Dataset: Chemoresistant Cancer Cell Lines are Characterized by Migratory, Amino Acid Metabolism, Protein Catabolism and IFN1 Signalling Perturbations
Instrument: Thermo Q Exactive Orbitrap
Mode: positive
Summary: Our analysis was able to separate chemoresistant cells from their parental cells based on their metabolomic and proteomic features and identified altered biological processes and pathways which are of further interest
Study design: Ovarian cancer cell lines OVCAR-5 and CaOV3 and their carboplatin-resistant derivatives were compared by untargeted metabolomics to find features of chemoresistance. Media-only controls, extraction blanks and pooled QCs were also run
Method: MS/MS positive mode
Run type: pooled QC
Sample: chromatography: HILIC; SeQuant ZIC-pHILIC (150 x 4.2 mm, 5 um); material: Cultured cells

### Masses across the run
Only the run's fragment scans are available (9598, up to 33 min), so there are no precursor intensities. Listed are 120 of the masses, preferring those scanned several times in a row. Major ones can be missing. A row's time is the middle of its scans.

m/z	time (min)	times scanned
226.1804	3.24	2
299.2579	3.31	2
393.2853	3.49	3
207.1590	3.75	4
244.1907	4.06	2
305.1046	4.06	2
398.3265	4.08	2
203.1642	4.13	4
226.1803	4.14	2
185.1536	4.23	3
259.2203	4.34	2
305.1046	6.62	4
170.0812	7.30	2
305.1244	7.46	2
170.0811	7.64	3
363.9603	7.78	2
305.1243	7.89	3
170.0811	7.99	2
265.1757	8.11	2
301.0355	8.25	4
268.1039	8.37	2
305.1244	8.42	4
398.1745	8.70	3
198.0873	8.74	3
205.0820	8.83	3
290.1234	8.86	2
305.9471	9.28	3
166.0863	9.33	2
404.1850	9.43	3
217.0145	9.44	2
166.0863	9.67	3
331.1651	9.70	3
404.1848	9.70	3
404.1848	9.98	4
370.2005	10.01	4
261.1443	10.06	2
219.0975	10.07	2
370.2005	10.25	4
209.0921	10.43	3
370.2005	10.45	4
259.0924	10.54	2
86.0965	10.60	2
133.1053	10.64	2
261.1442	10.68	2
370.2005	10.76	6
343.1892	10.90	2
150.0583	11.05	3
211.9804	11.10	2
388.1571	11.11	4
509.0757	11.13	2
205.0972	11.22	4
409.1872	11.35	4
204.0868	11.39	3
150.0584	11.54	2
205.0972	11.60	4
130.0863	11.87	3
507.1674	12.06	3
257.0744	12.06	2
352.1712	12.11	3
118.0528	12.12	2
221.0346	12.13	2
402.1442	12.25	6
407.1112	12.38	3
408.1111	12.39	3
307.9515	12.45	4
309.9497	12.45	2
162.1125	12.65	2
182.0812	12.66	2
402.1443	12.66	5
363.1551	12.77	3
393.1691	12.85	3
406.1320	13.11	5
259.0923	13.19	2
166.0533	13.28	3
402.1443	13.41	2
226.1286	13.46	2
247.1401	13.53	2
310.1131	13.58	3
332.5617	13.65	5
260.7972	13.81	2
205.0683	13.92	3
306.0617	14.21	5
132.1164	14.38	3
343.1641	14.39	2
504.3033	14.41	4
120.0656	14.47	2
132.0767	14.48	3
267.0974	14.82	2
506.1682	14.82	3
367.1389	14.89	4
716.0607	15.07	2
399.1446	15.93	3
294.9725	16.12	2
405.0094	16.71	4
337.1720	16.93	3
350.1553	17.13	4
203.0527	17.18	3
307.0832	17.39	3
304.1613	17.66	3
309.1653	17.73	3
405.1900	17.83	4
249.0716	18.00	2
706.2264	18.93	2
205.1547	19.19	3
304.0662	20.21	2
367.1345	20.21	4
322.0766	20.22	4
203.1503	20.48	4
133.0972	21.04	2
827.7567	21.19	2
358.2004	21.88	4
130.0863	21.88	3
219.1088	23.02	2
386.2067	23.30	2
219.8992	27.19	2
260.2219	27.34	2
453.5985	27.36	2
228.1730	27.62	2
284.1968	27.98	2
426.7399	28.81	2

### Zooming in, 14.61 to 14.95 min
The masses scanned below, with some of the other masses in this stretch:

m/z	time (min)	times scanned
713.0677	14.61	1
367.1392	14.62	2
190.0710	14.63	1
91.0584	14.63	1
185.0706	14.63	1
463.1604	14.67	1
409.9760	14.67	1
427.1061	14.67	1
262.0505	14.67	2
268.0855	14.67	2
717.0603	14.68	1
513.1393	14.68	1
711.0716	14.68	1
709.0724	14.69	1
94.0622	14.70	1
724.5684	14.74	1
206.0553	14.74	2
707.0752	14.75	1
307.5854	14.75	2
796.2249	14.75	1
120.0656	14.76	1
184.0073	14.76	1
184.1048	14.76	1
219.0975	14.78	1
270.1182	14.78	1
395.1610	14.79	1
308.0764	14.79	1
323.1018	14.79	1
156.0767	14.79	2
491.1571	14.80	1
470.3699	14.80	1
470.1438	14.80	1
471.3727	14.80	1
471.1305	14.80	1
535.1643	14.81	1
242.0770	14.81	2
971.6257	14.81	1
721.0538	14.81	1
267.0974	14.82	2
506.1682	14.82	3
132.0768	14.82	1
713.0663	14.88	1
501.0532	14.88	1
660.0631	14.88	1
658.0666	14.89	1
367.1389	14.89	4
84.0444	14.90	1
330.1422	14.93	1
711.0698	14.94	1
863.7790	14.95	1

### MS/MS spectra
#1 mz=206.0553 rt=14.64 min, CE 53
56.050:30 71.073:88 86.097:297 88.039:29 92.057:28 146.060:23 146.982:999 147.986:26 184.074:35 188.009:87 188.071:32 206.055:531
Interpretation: [M+Na]+ of C5H14NO4P, probably Phosphocholine, C[N+](C)(C)CCOP(=O)([O-])O. (p = 0.86).
Peak assignments:
- 206.055: C5H14NNaO4P+ (precursor)
- 146.982: C2H5NaO4P+ (C3H9N lost)
- 86.097: C5H12N+
Ranked candidates for C5H14NO4P [M+Na]+:
- 0.86 Phosphocholine, C[N+](C)(C)CCOP(=O)([O-])O
- 0.14 not listed

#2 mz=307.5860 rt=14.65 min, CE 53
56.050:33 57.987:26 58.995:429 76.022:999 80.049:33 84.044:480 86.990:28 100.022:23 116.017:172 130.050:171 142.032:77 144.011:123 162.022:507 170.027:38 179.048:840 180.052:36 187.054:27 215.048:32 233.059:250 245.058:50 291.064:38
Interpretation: Fragments with one fitting formula: 84.044 C4H6NO+. Often a marker: 84.044 (glutamate or glutamine fragment); isomers are possible. No formula scored well. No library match. The spectrum may be mixed.

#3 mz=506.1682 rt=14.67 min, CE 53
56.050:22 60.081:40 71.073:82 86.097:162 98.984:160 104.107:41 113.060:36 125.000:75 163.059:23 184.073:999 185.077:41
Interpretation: Fragments with one fitting formula: 86.097 C5H12N+. Candidate ion formulas, none certain: C23H29N3O8P+ 0.22. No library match.

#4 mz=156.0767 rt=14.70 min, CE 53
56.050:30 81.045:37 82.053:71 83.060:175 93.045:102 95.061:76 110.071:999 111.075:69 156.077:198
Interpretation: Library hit: histidine; C6H9N3O2; [M+H]+; [nH]1cncc1CC(N)C(=O)O. Belongs to Organic acids and derivatives > Carboxylic acids and derivatives.
Peak assignments:
- 156.077: C6H10N3O2+ (precursor)
- 110.071: C5H8N3+ histidine immonium
- 95.061: C5H7N2+ (CH3NO2 lost)
- 93.045: C5H5N2+ (CH5NO2 lost)
- 83.060: C4H7N2+ from *Cc1cnc[nH]1
- 81.045: C4H5N2+ from *Cc1cnc[nH]1
- 56.050: C3H6N+

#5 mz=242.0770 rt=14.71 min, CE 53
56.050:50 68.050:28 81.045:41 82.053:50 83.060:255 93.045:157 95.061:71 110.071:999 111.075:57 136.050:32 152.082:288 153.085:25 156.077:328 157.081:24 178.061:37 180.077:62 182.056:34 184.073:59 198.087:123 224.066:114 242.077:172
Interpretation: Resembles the [M+H]+ spectrum of N-Acetylhistidine (CC(=O)NC(Cc1cnc[nH]1)C(=O)O, m/z 198.0873); the precursor differs by +CO2. Formula C9H11N3O5, [M+H]+. Reads as a carboxyl group added. The link is tentative.
Peak assignments:
- 242.077: C9H12N3O5+ (precursor)
- 224.066: C9H10N3O4+ (H2O lost)
- 198.087: C8H12N3O3+ (CO2 lost)
- 180.077: C8H10N3O2+ (CH2O3 lost)
- 178.061: C8H8N3O2+ (CH2O2 + H2O lost)
- 156.077: C6H10N3O2+ (C3H2O3 lost)
- 152.082: C7H10N3O+ (C2H2O4 lost)
- 110.071: C5H8N3+
- 95.061: C5H7N2+
- 93.045: C5H5N2+
- 83.060: C4H7N2+
- 81.045: C4H5N2+
- 68.050: C4H6N+
- 56.050: C3H6N+

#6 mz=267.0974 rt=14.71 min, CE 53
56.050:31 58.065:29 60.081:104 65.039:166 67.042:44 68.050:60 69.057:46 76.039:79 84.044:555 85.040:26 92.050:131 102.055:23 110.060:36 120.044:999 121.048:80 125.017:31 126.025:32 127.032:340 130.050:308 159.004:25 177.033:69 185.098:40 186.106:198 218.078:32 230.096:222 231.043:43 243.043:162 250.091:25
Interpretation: Tentatively 2-[(4-amino-4-carboxybutanoyl)amino]benzoic acid, NC(CCC(=O)Nc1ccccc1C(=O)O)C(=O)O (C12H14N2O5, [M+H]+). (p = 0.55).
Peak assignments:
- 130.050: C5H8NO3+
- 120.044: C7H6NO+
- 92.050: C6H6N+
- 84.044: C4H6NO+
- 76.039: C2H6NO2+
- 68.050: C4H6N+
- 65.039: C5H5+
- 60.081: C3H10N+
Ranked candidates for C12H14N2O5 [M+H]+:
- 0.55 2-[(4-amino-4-carboxybutanoyl)amino]benzoic acid, NC(CCC(=O)Nc1ccccc1C(=O)O)C(=O)O
- 0.45 not listed

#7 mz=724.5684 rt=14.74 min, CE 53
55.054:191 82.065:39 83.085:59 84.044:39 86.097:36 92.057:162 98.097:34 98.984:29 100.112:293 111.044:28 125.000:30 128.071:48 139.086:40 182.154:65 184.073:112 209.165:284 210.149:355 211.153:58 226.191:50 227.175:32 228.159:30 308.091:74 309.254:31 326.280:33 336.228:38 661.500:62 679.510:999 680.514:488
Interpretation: Precursor loses C2H7N to 679.510. Fragments with one fitting formula: 100.112 C6H14N+, 83.085 C6H11+, 55.054 C4H7+. No formula scored well. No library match.

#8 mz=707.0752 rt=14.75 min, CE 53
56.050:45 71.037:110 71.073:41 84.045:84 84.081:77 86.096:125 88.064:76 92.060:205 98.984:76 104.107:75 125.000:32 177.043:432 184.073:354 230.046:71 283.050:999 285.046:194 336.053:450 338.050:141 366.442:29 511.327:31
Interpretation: Fragments with one fitting formula: 104.107 C5H14NO+, 86.096 C5H12N+, 84.081 C5H10N+, 84.045 C4H6NO+. No formula scored well. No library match.

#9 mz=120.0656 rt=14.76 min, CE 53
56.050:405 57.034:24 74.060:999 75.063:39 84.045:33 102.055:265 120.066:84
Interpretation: C4H10NO3+; most likely C4H9NO3 as [M+H]+. No structure assigned. (p = 1.00).
Peak assignments:
- 120.066: C4H10NO3+ (precursor)
- 102.055: C4H8NO2+ (H2O lost)
- 74.060: C3H8NO+ (CH2O2 lost)
- 56.050: C3H6N+ (CH2O2 + H2O lost)
Ranked candidates for C4H9NO3 [M+H]+:
- 0.12 threonine, CC(O)C(N)C(=O)O
- 0.88 not listed

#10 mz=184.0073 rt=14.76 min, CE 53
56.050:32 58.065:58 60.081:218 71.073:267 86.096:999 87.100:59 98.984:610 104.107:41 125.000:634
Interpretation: No formula scored well. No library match. The spectrum may be mixed.

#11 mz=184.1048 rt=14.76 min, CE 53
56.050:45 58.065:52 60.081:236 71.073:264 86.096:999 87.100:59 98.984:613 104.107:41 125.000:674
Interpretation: Fragments with one fitting formula: 86.096 C5H12N+, 60.081 C3H10N+, 58.065 C3H8N+. No formula scored well. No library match. The spectrum may be mixed.

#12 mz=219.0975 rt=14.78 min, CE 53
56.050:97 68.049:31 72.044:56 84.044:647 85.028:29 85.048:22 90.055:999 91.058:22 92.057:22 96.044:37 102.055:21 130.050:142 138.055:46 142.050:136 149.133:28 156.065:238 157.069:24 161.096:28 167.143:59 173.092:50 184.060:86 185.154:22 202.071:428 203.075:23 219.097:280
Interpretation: [M+H]+ of C8H14N2O5, probably gamma-glutamyl-beta-alanine, NC(CCC(=O)NCCC(=O)O)C(=O)O. (p = 0.77). Class: Carboxylic acids and derivatives.
Peak assignments:
- 219.097: C8H15N2O5+ (precursor)
- 202.071: C8H12NO5+ (NH3 lost)
- 184.060: C8H10NO4+ (H2O + NH3 lost)
- 173.092: C7H13N2O3+ (CH2O2 lost)
- 156.065: C7H10NO3+ (CH5NO2 lost)
- 142.050: C6H8NO3+ (C2H7NO2 lost)
- 138.055: C7H8NO2+
- 130.050: C5H8NO3+ (C3H7NO2 lost)
- 90.055: C3H8NO2+
- 84.044: C4H6NO+
- 72.044: C3H6NO+
- 56.050: C3H6N+
Ranked candidates for C8H14N2O5 [M+H]+:
- 0.77 gamma-glutamyl-beta-alanine, NC(CCC(=O)NCCC(=O)O)C(=O)O
- 0.04 CC(NC(=O)CCC(N)C(=O)O)C(=O)O
- 0.19 not listed

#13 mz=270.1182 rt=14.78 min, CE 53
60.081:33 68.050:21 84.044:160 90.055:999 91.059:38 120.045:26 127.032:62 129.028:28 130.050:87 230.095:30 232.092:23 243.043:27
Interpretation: Precursor loses C6H12O6 to 90.055. Fragments with one fitting formula: 90.055 C3H8NO2+. Candidate ion formulas, none certain: C9H20NO8+ 0.83. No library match.

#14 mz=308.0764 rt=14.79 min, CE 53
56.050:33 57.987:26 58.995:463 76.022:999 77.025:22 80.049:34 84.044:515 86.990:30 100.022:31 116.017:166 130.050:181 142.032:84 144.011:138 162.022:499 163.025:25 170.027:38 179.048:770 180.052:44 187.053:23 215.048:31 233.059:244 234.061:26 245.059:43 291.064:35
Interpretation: Fragments with one fitting formula: 130.050 C5H8NO3+, 84.044 C4H6NO+. Often a marker: 84.044 (glutamate or glutamine fragment); isomers are possible. No formula scored well. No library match. The spectrum may be mixed.

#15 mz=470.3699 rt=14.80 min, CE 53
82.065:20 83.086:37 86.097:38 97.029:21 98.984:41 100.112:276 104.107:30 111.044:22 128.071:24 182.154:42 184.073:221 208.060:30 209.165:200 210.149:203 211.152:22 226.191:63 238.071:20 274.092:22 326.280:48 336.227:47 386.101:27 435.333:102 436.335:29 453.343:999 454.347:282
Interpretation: Best ion formula, uncertain: C24H48N5O4+. The call may need more than this one scan. (p = 0.66).
Peak assignments:
- 453.343: C24H45N4O4+ (NH3 lost)
- 435.333: C24H43N4O3+ (H2O + NH3 lost)
- 326.280: C18H36N3O2+
- 226.191: C12H24N3O+
- 210.149: C12H20NO2+
- 209.165: C12H21N2O+
- 182.154: C11H20NO+
- 100.112: C6H14N+

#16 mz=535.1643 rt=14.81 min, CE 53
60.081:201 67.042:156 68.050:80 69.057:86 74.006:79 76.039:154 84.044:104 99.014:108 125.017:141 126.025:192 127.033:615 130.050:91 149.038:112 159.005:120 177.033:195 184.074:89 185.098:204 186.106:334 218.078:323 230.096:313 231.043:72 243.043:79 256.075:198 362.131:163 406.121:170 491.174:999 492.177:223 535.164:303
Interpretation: Precursor loses CO2 to 491.174. Fragments with one fitting formula: 130.050 C5H8NO3+, 84.044 C4H6NO+, 76.039 C2H6NO2+, 68.050 C4H6N+, 60.081 C3H10N+. Candidate ion formulas, none certain: C27H27N4O6S+ 0.30. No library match.

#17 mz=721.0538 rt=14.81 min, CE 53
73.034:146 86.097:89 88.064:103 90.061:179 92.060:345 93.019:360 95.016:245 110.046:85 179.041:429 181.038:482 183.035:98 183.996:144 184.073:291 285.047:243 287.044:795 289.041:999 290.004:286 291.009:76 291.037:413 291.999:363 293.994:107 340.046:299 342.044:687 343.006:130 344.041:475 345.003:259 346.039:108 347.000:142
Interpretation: Fragments with one fitting formula: 86.097 C5H12N+. No formula scored well. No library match.

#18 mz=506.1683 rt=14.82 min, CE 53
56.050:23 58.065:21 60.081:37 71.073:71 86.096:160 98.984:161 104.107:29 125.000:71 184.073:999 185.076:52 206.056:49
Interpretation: Candidate ion formulas, none certain: C23H29N3O8P+ 0.50. Top candidate: [M+H]+ of C23H28N3O8P. Assuming C23H29N3O8P+: assigned product ions: 206.056 C9H8N3O3+, 184.073 C5H15NO4P+, 125.000 C2H6O4P+, 98.984 H4O4P+, 86.096 C5H12N+. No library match.

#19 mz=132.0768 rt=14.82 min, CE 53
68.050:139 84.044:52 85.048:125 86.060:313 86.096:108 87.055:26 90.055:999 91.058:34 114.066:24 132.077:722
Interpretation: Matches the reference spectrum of Creatine. Formula C4H9N3O2, ion [M+H]+, structure CN(CC(=O)O)C(=N)N.
Peak assignments:
- 132.077: C4H10N3O2+ (precursor)
- 114.066: C4H8N3O+ (H2O lost)
- 90.055: C3H8NO2+ (CH2N2 lost)
- 87.055: C3H7N2O+ (CH3NO lost)

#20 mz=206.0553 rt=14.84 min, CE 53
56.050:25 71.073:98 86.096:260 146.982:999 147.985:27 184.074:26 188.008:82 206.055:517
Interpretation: [M+Na]+ of C5H14NO4P, probably Phosphocholine, C[N+](C)(C)CCOP(=O)([O-])O. (p = 0.87). Class: Organic phosphoric acids and derivatives.
Peak assignments:
- 206.055: C5H14NNaO4P+ (precursor)
- 146.982: C2H5NaO4P+ (C3H9N lost)
- 86.096: C5H12N+
Ranked candidates for C5H14NO4P [M+Na]+:
- 0.87 Phosphocholine, C[N+](C)(C)CCOP(=O)([O-])O
- 0.13 not listed

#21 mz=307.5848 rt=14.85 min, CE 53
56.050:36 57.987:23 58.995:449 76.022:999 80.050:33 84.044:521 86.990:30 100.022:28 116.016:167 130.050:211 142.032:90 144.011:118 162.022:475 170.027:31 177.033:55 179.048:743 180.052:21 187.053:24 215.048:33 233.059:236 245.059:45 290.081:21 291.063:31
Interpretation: Fragments with one fitting formula: 84.044 C4H6NO+. Often a marker: 84.044 (glutamate or glutamine fragment); isomers are possible. No formula scored well. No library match. The spectrum may be mixed.

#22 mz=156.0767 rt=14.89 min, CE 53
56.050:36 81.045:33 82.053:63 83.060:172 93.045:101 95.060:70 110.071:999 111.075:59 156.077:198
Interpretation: [M+H]+ of histidine (C6H9N3O2); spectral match. NC(Cc1cnc[nH]1)C(=O)O. Class: Carboxylic acids and derivatives.
Peak assignments:
- 156.077: C6H10N3O2+ (precursor)
- 110.071: C5H8N3+ histidine immonium
- 95.060: C5H7N2+ (CH3NO2 lost)
- 93.045: C5H5N2+ (CH5NO2 lost)
- 83.060: C4H7N2+ from *Cc1cnc[nH]1
- 81.045: C4H5N2+ from *Cc1cnc[nH]1
- 56.050: C3H6N+

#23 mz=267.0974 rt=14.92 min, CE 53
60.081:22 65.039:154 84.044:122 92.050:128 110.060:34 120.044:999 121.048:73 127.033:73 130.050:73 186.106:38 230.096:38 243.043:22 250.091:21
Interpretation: Tentatively 2-[(4-amino-4-carboxybutanoyl)amino]benzoic acid, NC(CCC(=O)Nc1ccccc1C(=O)O)C(=O)O (C12H14N2O5, [M+H]+). (p = 0.58). Class: Carboxylic acids and derivatives.
Peak assignments:
- 130.050: C5H8NO3+
- 120.044: C7H6NO+
- 92.050: C6H6N+
- 84.044: C4H6NO+
- 65.039: C5H5+
Ranked candidates for C12H14N2O5 [M+H]+:
- 0.58 2-[(4-amino-4-carboxybutanoyl)amino]benzoic acid, NC(CCC(=O)Nc1ccccc1C(=O)O)C(=O)O
- 0.42 not listed

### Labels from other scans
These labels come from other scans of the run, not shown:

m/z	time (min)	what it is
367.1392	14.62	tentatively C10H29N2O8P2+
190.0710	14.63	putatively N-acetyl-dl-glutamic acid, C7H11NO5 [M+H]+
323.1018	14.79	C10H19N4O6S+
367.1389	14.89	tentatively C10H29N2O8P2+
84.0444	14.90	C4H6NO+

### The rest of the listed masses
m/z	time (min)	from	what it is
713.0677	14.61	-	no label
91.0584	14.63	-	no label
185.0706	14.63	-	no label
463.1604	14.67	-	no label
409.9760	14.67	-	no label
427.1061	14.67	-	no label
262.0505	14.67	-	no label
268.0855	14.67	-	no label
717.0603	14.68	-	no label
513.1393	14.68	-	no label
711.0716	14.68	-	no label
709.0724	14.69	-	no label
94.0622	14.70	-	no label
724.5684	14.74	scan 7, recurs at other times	no label (perhaps background, or a peak's tail)
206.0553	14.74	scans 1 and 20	likely Phosphocholine, C5H14NO4P [M+Na]+
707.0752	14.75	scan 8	no label
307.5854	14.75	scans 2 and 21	no label
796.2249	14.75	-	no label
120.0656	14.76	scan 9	probably C4H9NO3 [M+H]+
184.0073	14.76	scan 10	no label
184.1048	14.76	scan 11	no label
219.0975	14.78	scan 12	likely gamma-glutamyl-beta-alanine, C8H14N2O5 [M+H]+
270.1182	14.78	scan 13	no label
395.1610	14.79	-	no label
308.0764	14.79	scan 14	no label
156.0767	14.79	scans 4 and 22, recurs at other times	putatively histidine, C6H9N3O2 [M+H]+ (perhaps background, or a peak's tail)
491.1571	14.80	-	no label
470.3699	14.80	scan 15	tentatively C24H48N5O4+
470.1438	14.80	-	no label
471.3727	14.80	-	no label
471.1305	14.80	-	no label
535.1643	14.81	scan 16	no label
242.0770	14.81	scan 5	probably C9H11N3O5 [M+H]+
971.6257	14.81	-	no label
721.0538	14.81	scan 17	no label
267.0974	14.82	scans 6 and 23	tentatively 2-[(4-amino-4-carboxybutanoyl)amino]benzoic acid, C12H14N2O5 [M+H]+
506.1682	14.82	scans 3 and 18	no label
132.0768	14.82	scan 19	putatively Creatine, C4H9N3O2 [M+H]+
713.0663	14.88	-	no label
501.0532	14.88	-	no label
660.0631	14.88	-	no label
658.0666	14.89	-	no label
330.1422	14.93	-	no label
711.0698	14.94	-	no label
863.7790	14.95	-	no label